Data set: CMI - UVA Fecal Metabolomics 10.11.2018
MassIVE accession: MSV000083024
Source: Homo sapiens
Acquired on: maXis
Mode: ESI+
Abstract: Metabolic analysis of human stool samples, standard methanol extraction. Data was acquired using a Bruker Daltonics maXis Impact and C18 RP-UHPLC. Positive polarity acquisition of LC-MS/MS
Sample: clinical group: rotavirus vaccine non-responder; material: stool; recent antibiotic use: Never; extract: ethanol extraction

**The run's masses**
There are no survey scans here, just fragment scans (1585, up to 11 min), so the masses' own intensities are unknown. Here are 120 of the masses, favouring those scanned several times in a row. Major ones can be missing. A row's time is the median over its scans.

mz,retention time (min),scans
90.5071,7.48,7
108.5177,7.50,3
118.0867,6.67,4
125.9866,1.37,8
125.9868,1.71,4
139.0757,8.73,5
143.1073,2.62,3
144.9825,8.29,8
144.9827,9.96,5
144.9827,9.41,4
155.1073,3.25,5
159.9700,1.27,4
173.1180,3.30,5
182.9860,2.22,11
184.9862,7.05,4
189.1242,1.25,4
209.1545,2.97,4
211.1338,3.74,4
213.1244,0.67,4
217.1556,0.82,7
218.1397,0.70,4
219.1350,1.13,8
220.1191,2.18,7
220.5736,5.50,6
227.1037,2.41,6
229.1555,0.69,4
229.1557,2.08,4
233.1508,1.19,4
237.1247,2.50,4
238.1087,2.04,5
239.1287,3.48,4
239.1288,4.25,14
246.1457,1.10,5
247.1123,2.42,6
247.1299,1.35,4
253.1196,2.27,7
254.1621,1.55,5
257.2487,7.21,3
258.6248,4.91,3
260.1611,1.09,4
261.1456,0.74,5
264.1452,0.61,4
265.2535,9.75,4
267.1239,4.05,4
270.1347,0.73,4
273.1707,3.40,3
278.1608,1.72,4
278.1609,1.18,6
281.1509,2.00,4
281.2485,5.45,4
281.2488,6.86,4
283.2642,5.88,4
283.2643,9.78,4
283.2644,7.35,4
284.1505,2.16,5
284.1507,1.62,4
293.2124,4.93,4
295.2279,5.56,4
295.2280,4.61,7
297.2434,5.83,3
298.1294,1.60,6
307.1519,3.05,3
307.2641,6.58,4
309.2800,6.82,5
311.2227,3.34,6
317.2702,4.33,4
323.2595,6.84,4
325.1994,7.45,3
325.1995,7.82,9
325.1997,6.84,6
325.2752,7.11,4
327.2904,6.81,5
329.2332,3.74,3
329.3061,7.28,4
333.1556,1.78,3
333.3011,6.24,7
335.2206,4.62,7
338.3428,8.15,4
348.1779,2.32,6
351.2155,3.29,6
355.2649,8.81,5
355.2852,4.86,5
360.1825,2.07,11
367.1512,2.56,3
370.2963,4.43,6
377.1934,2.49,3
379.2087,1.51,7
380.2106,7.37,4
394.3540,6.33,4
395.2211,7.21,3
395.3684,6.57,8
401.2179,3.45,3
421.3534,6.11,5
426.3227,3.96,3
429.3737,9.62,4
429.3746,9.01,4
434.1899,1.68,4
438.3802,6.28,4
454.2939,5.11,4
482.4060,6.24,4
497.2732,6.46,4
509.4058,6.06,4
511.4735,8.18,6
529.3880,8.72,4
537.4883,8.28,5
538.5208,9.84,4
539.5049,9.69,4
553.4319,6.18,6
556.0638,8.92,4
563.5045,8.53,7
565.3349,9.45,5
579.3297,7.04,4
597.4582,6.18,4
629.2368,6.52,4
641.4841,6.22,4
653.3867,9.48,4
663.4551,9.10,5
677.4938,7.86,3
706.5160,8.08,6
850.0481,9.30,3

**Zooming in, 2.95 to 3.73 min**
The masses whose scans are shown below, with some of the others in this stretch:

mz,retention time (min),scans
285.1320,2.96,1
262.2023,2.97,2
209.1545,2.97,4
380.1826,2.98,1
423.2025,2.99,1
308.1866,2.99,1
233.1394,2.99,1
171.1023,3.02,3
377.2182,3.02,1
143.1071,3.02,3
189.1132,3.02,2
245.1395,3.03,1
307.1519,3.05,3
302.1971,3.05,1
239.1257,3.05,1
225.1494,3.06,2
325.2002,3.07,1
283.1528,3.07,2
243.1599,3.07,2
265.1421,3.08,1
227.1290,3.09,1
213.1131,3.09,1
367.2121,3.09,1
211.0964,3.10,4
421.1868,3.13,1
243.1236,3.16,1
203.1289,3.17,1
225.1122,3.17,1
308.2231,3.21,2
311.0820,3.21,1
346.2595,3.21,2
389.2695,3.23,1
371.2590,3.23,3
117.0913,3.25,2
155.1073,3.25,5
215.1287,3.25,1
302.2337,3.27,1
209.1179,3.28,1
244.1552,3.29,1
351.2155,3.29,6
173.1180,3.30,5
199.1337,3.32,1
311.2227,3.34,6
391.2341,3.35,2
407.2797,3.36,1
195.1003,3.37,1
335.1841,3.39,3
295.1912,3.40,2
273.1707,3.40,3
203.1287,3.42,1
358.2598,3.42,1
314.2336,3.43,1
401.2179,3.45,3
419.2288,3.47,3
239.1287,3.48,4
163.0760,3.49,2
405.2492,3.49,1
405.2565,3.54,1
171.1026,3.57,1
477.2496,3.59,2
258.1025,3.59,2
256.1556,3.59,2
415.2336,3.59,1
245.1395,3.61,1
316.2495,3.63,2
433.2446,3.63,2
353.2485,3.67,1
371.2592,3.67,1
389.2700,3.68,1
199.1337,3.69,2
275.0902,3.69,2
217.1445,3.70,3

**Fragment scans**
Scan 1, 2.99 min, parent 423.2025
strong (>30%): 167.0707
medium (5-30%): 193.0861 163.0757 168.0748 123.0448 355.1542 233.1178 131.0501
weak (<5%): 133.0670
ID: [M+H]+ of C22H30O8; best candidate, uncertain: 5,5'-Dimethoxysecoisolariciresinol, COc1cc(CC(CO)C(CO)Cc2cc(OC)c(O)c(OC)c2)cc(OC)c1O. Estimated probability 0.54. Likely class: Dibenzylbutane lignans.
Peak assignments: 355.1542 = C21H23O5+; 233.1178 = C14H17O3+; 193.0861 = C11H13O3+; 167.0707 = C9H11O3+; 163.0757 = C10H11O2+; 131.0501 = C9H7O+; 123.0448 = C7H7O2+
Possible structures for C22H30O8 [M+H]+ (probability): 5,5'-Dimethoxysecoisolariciresinol, COc1cc(CC(CO)C(CO)Cc2cc(OC)c(O)c(OC)c2)cc(OC)c1O 0.54; COc1cc(CC(O)C(O)CC(O)CCc2cc(OC)c(O)c(OC)c2)ccc1O 0.04; something else 0.42

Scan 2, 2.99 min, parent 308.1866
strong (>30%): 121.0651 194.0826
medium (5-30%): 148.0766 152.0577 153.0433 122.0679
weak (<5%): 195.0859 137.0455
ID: Best ion formula, uncertain: C17H26NO4+. Another ion of the same compound would help confirm this. Estimated probability 0.56.
Peak assignments: 194.0826 = C10H12NO3+; 148.0766 = C9H10NO+; 121.0651 = C8H9O+

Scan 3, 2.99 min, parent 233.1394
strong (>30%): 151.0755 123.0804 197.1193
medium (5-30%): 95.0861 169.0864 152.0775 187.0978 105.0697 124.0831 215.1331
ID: Ion C11H21O5+, likely [M+H]+ of C11H20O5; structure open. Estimated probability 0.95.
Peak assignments: 187.0978 = C9H15O4+ (loss of C2H6O); 169.0864 = C9H13O3+; 151.0755 = C9H11O2+; 123.0804 = C8H11O+; 105.0697 = C8H9+; 95.0861 = C7H11+

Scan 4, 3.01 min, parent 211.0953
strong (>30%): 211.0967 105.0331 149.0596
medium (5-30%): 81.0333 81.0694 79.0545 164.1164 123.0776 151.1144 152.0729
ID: Low-mass fragments fit 81.0694 C6H9+, 79.0545 C6H7+. Formula: undetermined. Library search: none.

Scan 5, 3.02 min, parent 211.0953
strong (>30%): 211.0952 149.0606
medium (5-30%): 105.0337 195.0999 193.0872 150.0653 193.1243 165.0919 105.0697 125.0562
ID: Best ion formula, uncertain: C9H16NaO4+. A better scan would help confirm this.

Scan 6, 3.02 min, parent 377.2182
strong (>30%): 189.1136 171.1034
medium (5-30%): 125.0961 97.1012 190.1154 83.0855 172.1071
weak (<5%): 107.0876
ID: The ion is C18H33O8+. Another ion of the same compound would help confirm this.

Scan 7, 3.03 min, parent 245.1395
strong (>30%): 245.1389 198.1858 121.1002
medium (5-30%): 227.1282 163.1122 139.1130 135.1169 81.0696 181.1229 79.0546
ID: Best ion formula, uncertain: C12H21O5+.

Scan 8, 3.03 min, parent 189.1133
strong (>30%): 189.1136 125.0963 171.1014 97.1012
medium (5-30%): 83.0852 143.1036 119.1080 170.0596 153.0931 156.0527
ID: Ion C9H17O4+, likely [M+H]+ of C9H16O4; structure open. Estimated probability 0.75.
Peak assignments: 189.1136 = C9H17O4+ (precursor); 171.1014 = C9H15O3+ (loss of H2O); 125.0963 = C8H13O+ (loss of CH2O2 + H2O); 97.1012 = C7H13+ (loss of C2H4O4); 83.0852 = C6H11+
Possible structures for C9H16O4 [M+H]+ (probability): Azelaic acid, O=C(O)CCCCCCCC(=O)O 0.10; something else 0.90

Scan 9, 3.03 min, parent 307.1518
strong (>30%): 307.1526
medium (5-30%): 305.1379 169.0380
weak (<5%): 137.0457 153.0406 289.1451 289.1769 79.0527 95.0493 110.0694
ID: Best ion formula, uncertain: C15H24NaO5+. A better scan would help confirm this.

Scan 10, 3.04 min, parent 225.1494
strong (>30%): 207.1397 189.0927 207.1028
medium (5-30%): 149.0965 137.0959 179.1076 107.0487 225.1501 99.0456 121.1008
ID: The ion is C13H21O3+. A better scan would help confirm this.

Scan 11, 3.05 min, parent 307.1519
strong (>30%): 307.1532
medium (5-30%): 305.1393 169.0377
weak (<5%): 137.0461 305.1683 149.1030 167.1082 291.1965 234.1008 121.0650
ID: Low-mass fragments fit 137.0461 C5H5N4O+. Formula: undetermined. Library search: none.

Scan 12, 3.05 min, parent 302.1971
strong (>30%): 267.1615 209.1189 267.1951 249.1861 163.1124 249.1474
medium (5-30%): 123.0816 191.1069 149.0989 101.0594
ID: The ion is C15H28NO5+. A better scan would help confirm this.

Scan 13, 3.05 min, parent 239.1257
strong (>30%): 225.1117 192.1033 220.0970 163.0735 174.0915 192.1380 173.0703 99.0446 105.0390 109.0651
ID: Low-mass fragments fit 99.0446 C5H7O2+. Formula: undetermined. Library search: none.

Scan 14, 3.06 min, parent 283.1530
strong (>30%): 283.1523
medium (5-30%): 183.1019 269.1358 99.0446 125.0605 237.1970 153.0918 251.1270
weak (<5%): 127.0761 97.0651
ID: Neutral losses: CH4O to 251.1270. Low-mass fragments fit 127.0761 C7H11O2+, 125.0605 C7H9O2+, 99.0446 C5H7O2+, 97.0651 C6H9O+. Formula: undetermined. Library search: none.

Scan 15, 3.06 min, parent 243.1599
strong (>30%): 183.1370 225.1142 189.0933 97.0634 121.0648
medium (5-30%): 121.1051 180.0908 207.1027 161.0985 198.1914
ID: Formula: undetermined. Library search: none.

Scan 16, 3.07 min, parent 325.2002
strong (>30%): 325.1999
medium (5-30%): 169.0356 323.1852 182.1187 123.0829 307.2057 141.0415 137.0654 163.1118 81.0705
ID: Low-mass fragments fit 81.0705 C6H9+. Formula: undetermined. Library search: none.

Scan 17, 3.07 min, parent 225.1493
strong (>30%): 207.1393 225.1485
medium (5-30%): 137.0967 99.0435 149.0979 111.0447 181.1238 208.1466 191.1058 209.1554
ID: The ion is C13H21O3+. A better scan would help confirm this. Estimated probability 0.96.
Peak assignments: 225.1485 = C13H21O3+ (precursor); 208.1466 = C13H20O2+•; 207.1393 = C13H19O2+ (loss of H2O); 137.0967 = C9H13O+ (loss of C4H8O2); 111.0447 = C6H7O2+; 99.0435 = C5H7O2+
Possible structures for C13H20O3 [M+H]+ (probability): CC12CCC3(CC1CCC1OC12)OCCO3 0.17; CC12CCCC(=O)C1CC1(CC2)OCCO1 0.09; CC12CCC3(CC1CCCC2=O)OCCO3 0.05; something else 0.69

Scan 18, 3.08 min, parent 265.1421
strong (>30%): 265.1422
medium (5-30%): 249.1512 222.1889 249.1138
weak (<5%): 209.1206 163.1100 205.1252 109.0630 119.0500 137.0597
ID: Formula: undetermined. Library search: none.

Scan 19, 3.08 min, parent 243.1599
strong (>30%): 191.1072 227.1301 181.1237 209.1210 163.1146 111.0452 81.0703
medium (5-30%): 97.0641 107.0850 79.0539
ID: Low-mass fragments fit 107.0850 C8H11+, 81.0703 C6H9+, 79.0539 C6H7+. Formula: undetermined. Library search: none.

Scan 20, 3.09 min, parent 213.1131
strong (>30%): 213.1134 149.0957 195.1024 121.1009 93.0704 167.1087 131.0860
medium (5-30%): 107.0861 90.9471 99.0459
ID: The ion is C11H17O4+. Estimated probability 0.99.
Peak assignments: 213.1134 = C11H17O4+ (precursor); 195.1024 = C11H15O3+ (loss of H2O); 149.0957 = C10H13O+ (loss of CH2O2 + H2O); 131.0860 = C10H11+; 121.1009 = C9H13+ (loss of C2H4O4); 107.0861 = C8H11+; 93.0704 = C7H9+

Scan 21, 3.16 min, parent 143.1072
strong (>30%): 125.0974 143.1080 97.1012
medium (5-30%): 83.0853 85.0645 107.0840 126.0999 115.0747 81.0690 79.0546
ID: The ion is C8H15O2+. A better scan would help confirm this.

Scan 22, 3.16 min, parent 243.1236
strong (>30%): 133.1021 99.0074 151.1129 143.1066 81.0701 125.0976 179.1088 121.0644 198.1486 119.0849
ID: The ion is C12H19O5+.

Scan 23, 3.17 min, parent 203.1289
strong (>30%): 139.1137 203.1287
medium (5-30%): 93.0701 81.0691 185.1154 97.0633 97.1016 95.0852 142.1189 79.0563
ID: The ion is C10H19O4+.

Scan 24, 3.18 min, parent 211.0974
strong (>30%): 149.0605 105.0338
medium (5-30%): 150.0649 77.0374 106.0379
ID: Ion C11H15O4+, likely [M+H]+ of C11H14O4; structure open. A better scan would help confirm this. Estimated probability 0.90.
Peak assignments: 149.0605 = C9H9O2+ (loss of C2H6O2); 105.0338 = C7H5O+
Possible structures for C11H14O4 [M+H]+ (probability): 2-(2-Hydroxyethoxy)ethyl benzoate, O=C(OCCOCCO)c1ccccc1 0.35; 2-(methoxymethoxy)ethyl benzoate, COCOCCOC(=O)c1ccccc1 0.18; something else 0.47

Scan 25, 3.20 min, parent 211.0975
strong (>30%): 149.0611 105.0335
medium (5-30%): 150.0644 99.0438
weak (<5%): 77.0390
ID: The ion is C11H15O4+. A better scan would help confirm this.

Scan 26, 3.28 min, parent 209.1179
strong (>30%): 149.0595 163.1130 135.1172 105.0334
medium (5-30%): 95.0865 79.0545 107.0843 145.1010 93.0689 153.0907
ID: The ion is C12H17O3+. Estimated probability 1.00.
Peak assignments: 163.1130 = C11H15O+ (loss of CH2O2); 153.0907 = C9H13O2+ (loss of C3H4O); 149.0595 = C9H9O2+ (loss of C3H8O); 145.1010 = C11H13+ (loss of CH2O2 + H2O); 135.1172 = C10H15+ (loss of C2H2O3); 105.0334 = C7H5O+; 95.0865 = C7H11+; 79.0545 = C6H7+

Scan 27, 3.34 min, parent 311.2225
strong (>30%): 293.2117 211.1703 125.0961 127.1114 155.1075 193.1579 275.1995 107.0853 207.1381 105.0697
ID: The ion is C18H31O4+. Estimated probability 0.99.
Peak assignments: 293.2117 = C18H29O3+ (loss of H2O); 211.1703 = C13H23O2+; 207.1381 = C13H19O2+; 155.1075 = C9H15O2+; 127.1114 = C8H15O+; 125.0961 = C8H13O+; 107.0853 = C8H11+; 105.0697 = C8H9+

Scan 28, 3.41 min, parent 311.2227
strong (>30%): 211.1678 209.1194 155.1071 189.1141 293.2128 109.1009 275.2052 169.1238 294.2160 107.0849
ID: Ion C18H31O4+, likely [M+H]+ of C18H30O4; structure open.

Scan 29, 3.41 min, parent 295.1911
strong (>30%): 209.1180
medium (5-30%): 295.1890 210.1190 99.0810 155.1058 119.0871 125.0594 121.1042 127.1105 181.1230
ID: The ion is C17H27O4+. Estimated probability 0.99.
Peak assignments: 295.1890 = C17H27O4+ (precursor); 209.1180 = C12H17O3+ (loss of C5H10O); 181.1230 = C11H17O2+; 125.0594 = C7H9O2+; 99.0810 = C6H11O+

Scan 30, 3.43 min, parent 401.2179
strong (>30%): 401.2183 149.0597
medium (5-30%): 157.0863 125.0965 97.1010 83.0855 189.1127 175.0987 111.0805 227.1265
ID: Best ion formula, uncertain: C20H33O8+. A better scan would help confirm this. Estimated probability 0.79.
Peak assignments: 401.2183 = C20H33O8+ (precursor); 189.1127 = C9H17O4+; 157.0863 = C8H13O3+; 149.0597 = C9H9O2+; 125.0965 = C8H13O+; 111.0805 = C7H11O+; 97.1010 = C7H13+; 83.0855 = C6H11+
Possible structures for C20H32O8 [M+H]+ (probability): c1ccc2c(c1)OCCOCCOCCOCCOCCOCCOCCO2 0.05; COCCOCCOCCOCCOCCOCCOC(=O)c1ccccc1 0.05; something else 0.90

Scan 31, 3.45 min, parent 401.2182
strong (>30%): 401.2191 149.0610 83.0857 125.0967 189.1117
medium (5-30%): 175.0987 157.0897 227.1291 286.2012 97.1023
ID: Low-mass fragments fit 125.0967 C8H13O+, 83.0857 C6H11+. Formula: undetermined. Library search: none.

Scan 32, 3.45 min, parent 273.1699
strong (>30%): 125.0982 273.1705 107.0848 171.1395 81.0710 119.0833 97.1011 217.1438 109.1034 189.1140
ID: The ion is C14H25O5+. A better scan would help confirm this. Some main peaks are unassigned, so the spectrum may be mixed.

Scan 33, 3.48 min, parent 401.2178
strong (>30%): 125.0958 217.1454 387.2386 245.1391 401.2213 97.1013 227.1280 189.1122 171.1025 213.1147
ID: Low-mass fragments fit 171.1025 C9H15O3+, 97.1013 C7H13+. Formula: undetermined. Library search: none.

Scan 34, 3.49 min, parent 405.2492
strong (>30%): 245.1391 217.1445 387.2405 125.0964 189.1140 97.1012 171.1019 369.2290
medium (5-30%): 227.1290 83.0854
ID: Best ion formula, uncertain: C20H37O8+.
Peak assignments: 387.2405 = C20H35O7+ (loss of H2O); 369.2290 = C20H33O6+ (loss of 2 H2O); 245.1391 = C12H21O5+; 227.1290 = C12H19O4+; 217.1445 = C11H21O4+; 171.1019 = C9H15O3+; 125.0964 = C8H13O+; 97.1012 = C7H13+; 83.0854 = C6H11+

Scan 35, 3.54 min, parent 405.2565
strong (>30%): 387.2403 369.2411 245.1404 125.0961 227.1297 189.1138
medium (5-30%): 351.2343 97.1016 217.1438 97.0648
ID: Low-mass fragments fit 97.1016 C7H13+. Formula: undetermined. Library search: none.

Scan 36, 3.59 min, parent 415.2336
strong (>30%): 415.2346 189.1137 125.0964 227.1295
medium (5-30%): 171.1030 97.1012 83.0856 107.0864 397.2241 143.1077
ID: The ion is C21H35O8+. Estimated probability 0.96.
Peak assignments: 415.2346 = C21H35O8+ (precursor); 397.2241 = C21H33O7+ (loss of H2O); 227.1295 = C12H19O4+; 143.1077 = C8H15O2+; 125.0964 = C8H13O+; 107.0864 = C8H11+; 97.1012 = C7H13+; 83.0856 = C6H11+

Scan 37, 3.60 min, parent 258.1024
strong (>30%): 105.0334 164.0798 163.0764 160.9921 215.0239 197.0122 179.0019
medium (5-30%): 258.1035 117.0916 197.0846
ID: Likely calcium adduct ion: CaC10H20NO4+. Estimated probability 0.52.

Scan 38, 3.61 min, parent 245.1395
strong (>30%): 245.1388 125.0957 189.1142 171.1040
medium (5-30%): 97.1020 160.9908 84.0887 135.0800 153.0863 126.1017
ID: Best ion formula, uncertain: C12H21O5+.

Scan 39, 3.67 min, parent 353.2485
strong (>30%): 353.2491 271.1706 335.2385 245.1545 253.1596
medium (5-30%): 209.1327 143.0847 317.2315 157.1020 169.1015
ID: The ion is C24H33O2+. Estimated probability 1.00. Likely class: Steroids and steroid derivatives.
Peak assignments: 353.2491 = C24H33O2+ (precursor); 335.2385 = C24H31O+ (loss of H2O); 271.1706 = C18H23O2+ (loss of C6H10); 253.1596 = C18H21O+; 245.1545 = C16H21O2+; 209.1327 = C16H17+; 169.1015 = C13H13+; 157.1020 = C12H13+

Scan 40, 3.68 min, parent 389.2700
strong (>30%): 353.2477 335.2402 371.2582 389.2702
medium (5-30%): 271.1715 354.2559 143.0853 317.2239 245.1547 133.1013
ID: [M+H-H2O]+ of C24H38O5; best candidate, uncertain: 7-Ketodeoxycholic acid, CC(CCC(=O)O)C1CCC2C3C(=O)CC4CC(O)CCC4(C)C3CC(O)C12C. Estimated probability 0.65. Likely class: Steroids and steroid derivatives.
Peak assignments: 389.2702 = C24H37O4+ (precursor); 371.2582 = C24H35O3+ (loss of H2O); 354.2559 = C24H34O2+•; 353.2477 = C24H33O2+ (loss of 2 H2O); 245.1547 = C16H21O2+; 143.0853 = C11H11+; 133.1013 = C10H13+
Possible structures (probability): 7-Ketodeoxycholic acid, CC(CCC(=O)O)C1CCC2C3C(=O)CC4CC(O)CCC4(C)C3CC(O)C12C as [M+H-H2O]+ 0.65; 3,12-Diketocholanic acid, CC(CCC(=O)O)C1CCC2C3CCC4CC(=O)CCC4(C)C3CC(=O)C12C as [M+H]+ 0.08; something else 0.27

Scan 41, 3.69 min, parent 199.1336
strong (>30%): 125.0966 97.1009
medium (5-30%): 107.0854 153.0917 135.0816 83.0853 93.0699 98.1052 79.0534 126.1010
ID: The ion is C11H19O3+. Estimated probability 1.00.
Peak assignments: 153.0917 = C9H13O2+ (loss of C2H6O); 135.0816 = C9H11O+; 125.0966 = C8H13O+ (loss of C3H6O2); 107.0854 = C8H11+ (loss of C3H8O3); 97.1009 = C7H13+; 93.0699 = C7H9+; 83.0853 = C6H11+

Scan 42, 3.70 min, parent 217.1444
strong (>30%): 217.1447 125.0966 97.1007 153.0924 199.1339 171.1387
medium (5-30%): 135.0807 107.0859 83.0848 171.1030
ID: The ion is C11H21O4+. Estimated probability 1.00.
Peak assignments: 217.1447 = C11H21O4+ (precursor); 199.1339 = C11H19O3+ (loss of H2O); 171.1387 = C10H19O2+ (loss of CH2O2); 171.1030 = C9H15O3+ (loss of C2H6O); 153.0924 = C9H13O2+; 135.0807 = C9H11O+; 125.0966 = C8H13O+ (loss of C3H8O3); 107.0859 = C8H11+; 97.1007 = C7H13+; 83.0848 = C6H11+

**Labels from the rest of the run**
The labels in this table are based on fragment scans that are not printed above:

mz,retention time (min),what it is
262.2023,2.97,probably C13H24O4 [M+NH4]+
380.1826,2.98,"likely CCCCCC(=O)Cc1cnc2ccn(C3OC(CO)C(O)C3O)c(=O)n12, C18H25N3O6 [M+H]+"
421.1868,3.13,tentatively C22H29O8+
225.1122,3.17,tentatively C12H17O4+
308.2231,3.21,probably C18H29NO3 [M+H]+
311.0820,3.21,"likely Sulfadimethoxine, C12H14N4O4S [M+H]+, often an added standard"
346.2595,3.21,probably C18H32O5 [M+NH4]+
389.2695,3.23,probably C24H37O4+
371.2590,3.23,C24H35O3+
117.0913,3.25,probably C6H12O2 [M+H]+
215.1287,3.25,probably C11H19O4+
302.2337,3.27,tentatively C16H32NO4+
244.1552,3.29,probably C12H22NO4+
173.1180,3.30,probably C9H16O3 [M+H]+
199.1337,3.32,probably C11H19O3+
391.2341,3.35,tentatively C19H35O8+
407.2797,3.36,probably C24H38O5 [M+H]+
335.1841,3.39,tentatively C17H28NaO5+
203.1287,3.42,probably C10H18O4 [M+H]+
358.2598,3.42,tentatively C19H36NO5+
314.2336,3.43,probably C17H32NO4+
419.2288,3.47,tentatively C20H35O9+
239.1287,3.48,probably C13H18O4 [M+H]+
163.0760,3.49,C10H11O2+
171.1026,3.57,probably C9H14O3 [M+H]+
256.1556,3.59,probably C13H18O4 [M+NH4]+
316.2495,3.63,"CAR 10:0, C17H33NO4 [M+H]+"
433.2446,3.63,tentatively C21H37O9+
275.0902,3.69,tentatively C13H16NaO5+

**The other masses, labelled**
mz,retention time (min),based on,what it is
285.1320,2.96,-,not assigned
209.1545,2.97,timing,probably [M+H-2H2O]+ of the molecule that gives 262.2023 (C13H24O4)
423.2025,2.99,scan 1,"tentatively 5,5'-Dimethoxysecoisolariciresinol, C22H30O8 [M+H]+"
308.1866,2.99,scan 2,tentatively C17H26NO4+
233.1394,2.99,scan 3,probably C11H20O5 [M+H]+
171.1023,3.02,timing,probably [M+H-H2O]+ of the molecule that gives 189.1132 (C9H16O4)
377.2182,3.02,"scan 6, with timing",probably [2M+H]+ of the molecule that gives 189.1132 (C9H16O4)
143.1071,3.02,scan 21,probably C8H15O2+
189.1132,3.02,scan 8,probably C9H16O4 [M+H]+
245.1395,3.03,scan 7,tentatively C12H21O5+
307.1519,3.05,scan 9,tentatively C15H24NaO5+
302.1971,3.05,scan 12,probably C15H28NO5+
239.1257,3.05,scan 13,not assigned
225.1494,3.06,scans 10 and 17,probably C13H21O3+
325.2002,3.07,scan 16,not assigned
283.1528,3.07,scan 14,not assigned
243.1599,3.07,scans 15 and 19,not assigned
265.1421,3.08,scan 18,not assigned
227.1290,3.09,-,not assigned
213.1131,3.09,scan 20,C11H17O4+
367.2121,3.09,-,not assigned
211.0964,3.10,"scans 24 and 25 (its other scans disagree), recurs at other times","probably C11H14O4 [M+H]+ (perhaps background, or a peak's tail)"
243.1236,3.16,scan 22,probably C12H19O5+
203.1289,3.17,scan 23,probably C10H19O4+
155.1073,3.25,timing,probably [M+H-H2O]+ of the molecule that gives 173.1180 (C9H16O3)
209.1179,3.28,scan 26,C12H17O3+
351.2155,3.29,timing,probably [M+Na]+ of the molecule that gives 346.2595 (C18H32O5)
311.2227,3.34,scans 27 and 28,probably C18H30O4 [M+H]+
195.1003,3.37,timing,probably [M+Na]+ of the molecule that gives 173.1180 (C9H16O3)
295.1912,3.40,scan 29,C17H27O4+
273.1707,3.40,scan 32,probably C14H25O5+ (the spectrum may be mixed)
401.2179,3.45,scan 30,tentatively C20H33O8+
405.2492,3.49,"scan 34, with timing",probably [2M+H]+ of the molecule that gives 203.1287 (C10H18O4)
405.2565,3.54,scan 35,not assigned
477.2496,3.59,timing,probably [2M+H]+ of the molecule that gives 256.1556 (C13H18O4)
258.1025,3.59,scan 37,probably a calcium adduct ion
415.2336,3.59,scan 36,C21H35O8+
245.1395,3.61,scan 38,tentatively C12H21O5+
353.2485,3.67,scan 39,C24H33O2+
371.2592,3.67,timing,probably [M+H-2H2O]+ of the molecule that gives 389.2700 (tentatively 7-Ketodeoxycholic acid)
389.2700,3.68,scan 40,"tentatively 7-Ketodeoxycholic acid, C24H38O5 [M+H-H2O]+"
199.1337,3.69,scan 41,C11H19O3+
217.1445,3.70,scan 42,C11H21O4+

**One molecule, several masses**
- At 2.97 min, 2 masses probably come from one molecule, C13H24O4: 262.2023 [M+NH4]+ and 209.1545 [M+H-2H2O]+.
- At 3.02 min, 3 masses probably come from one molecule, C9H16O4: 189.1132 [M+H]+, 171.1023 [M+H-H2O]+ and 377.2182 [2M+H]+.
- At 3.21 min, 2 masses probably come from one molecule, C18H32O5: 346.2595 [M+NH4]+ and 351.2155 [M+Na]+.
- At 3.30 min, 3 masses probably come from one molecule, C9H16O3: 173.1180 [M+H]+, 195.1003 [M+Na]+ and 155.1073 [M+H-H2O]+.
- At 3.42 min, 2 masses probably come from one molecule, C10H18O4: 203.1287 [M+H]+ and 405.2492 [2M+H]+.
- At 3.59 min, 2 masses probably come from one molecule, C13H18O4: 256.1556 [M+NH4]+ and 477.2496 [2M+H]+.
- At 3.68 min, 2 masses probably come from one molecule, tentatively 7-Ketodeoxycholic acid (C24H38O5): 389.2700 [M+H-H2O]+ and 371.2592 [M+H-2H2O]+.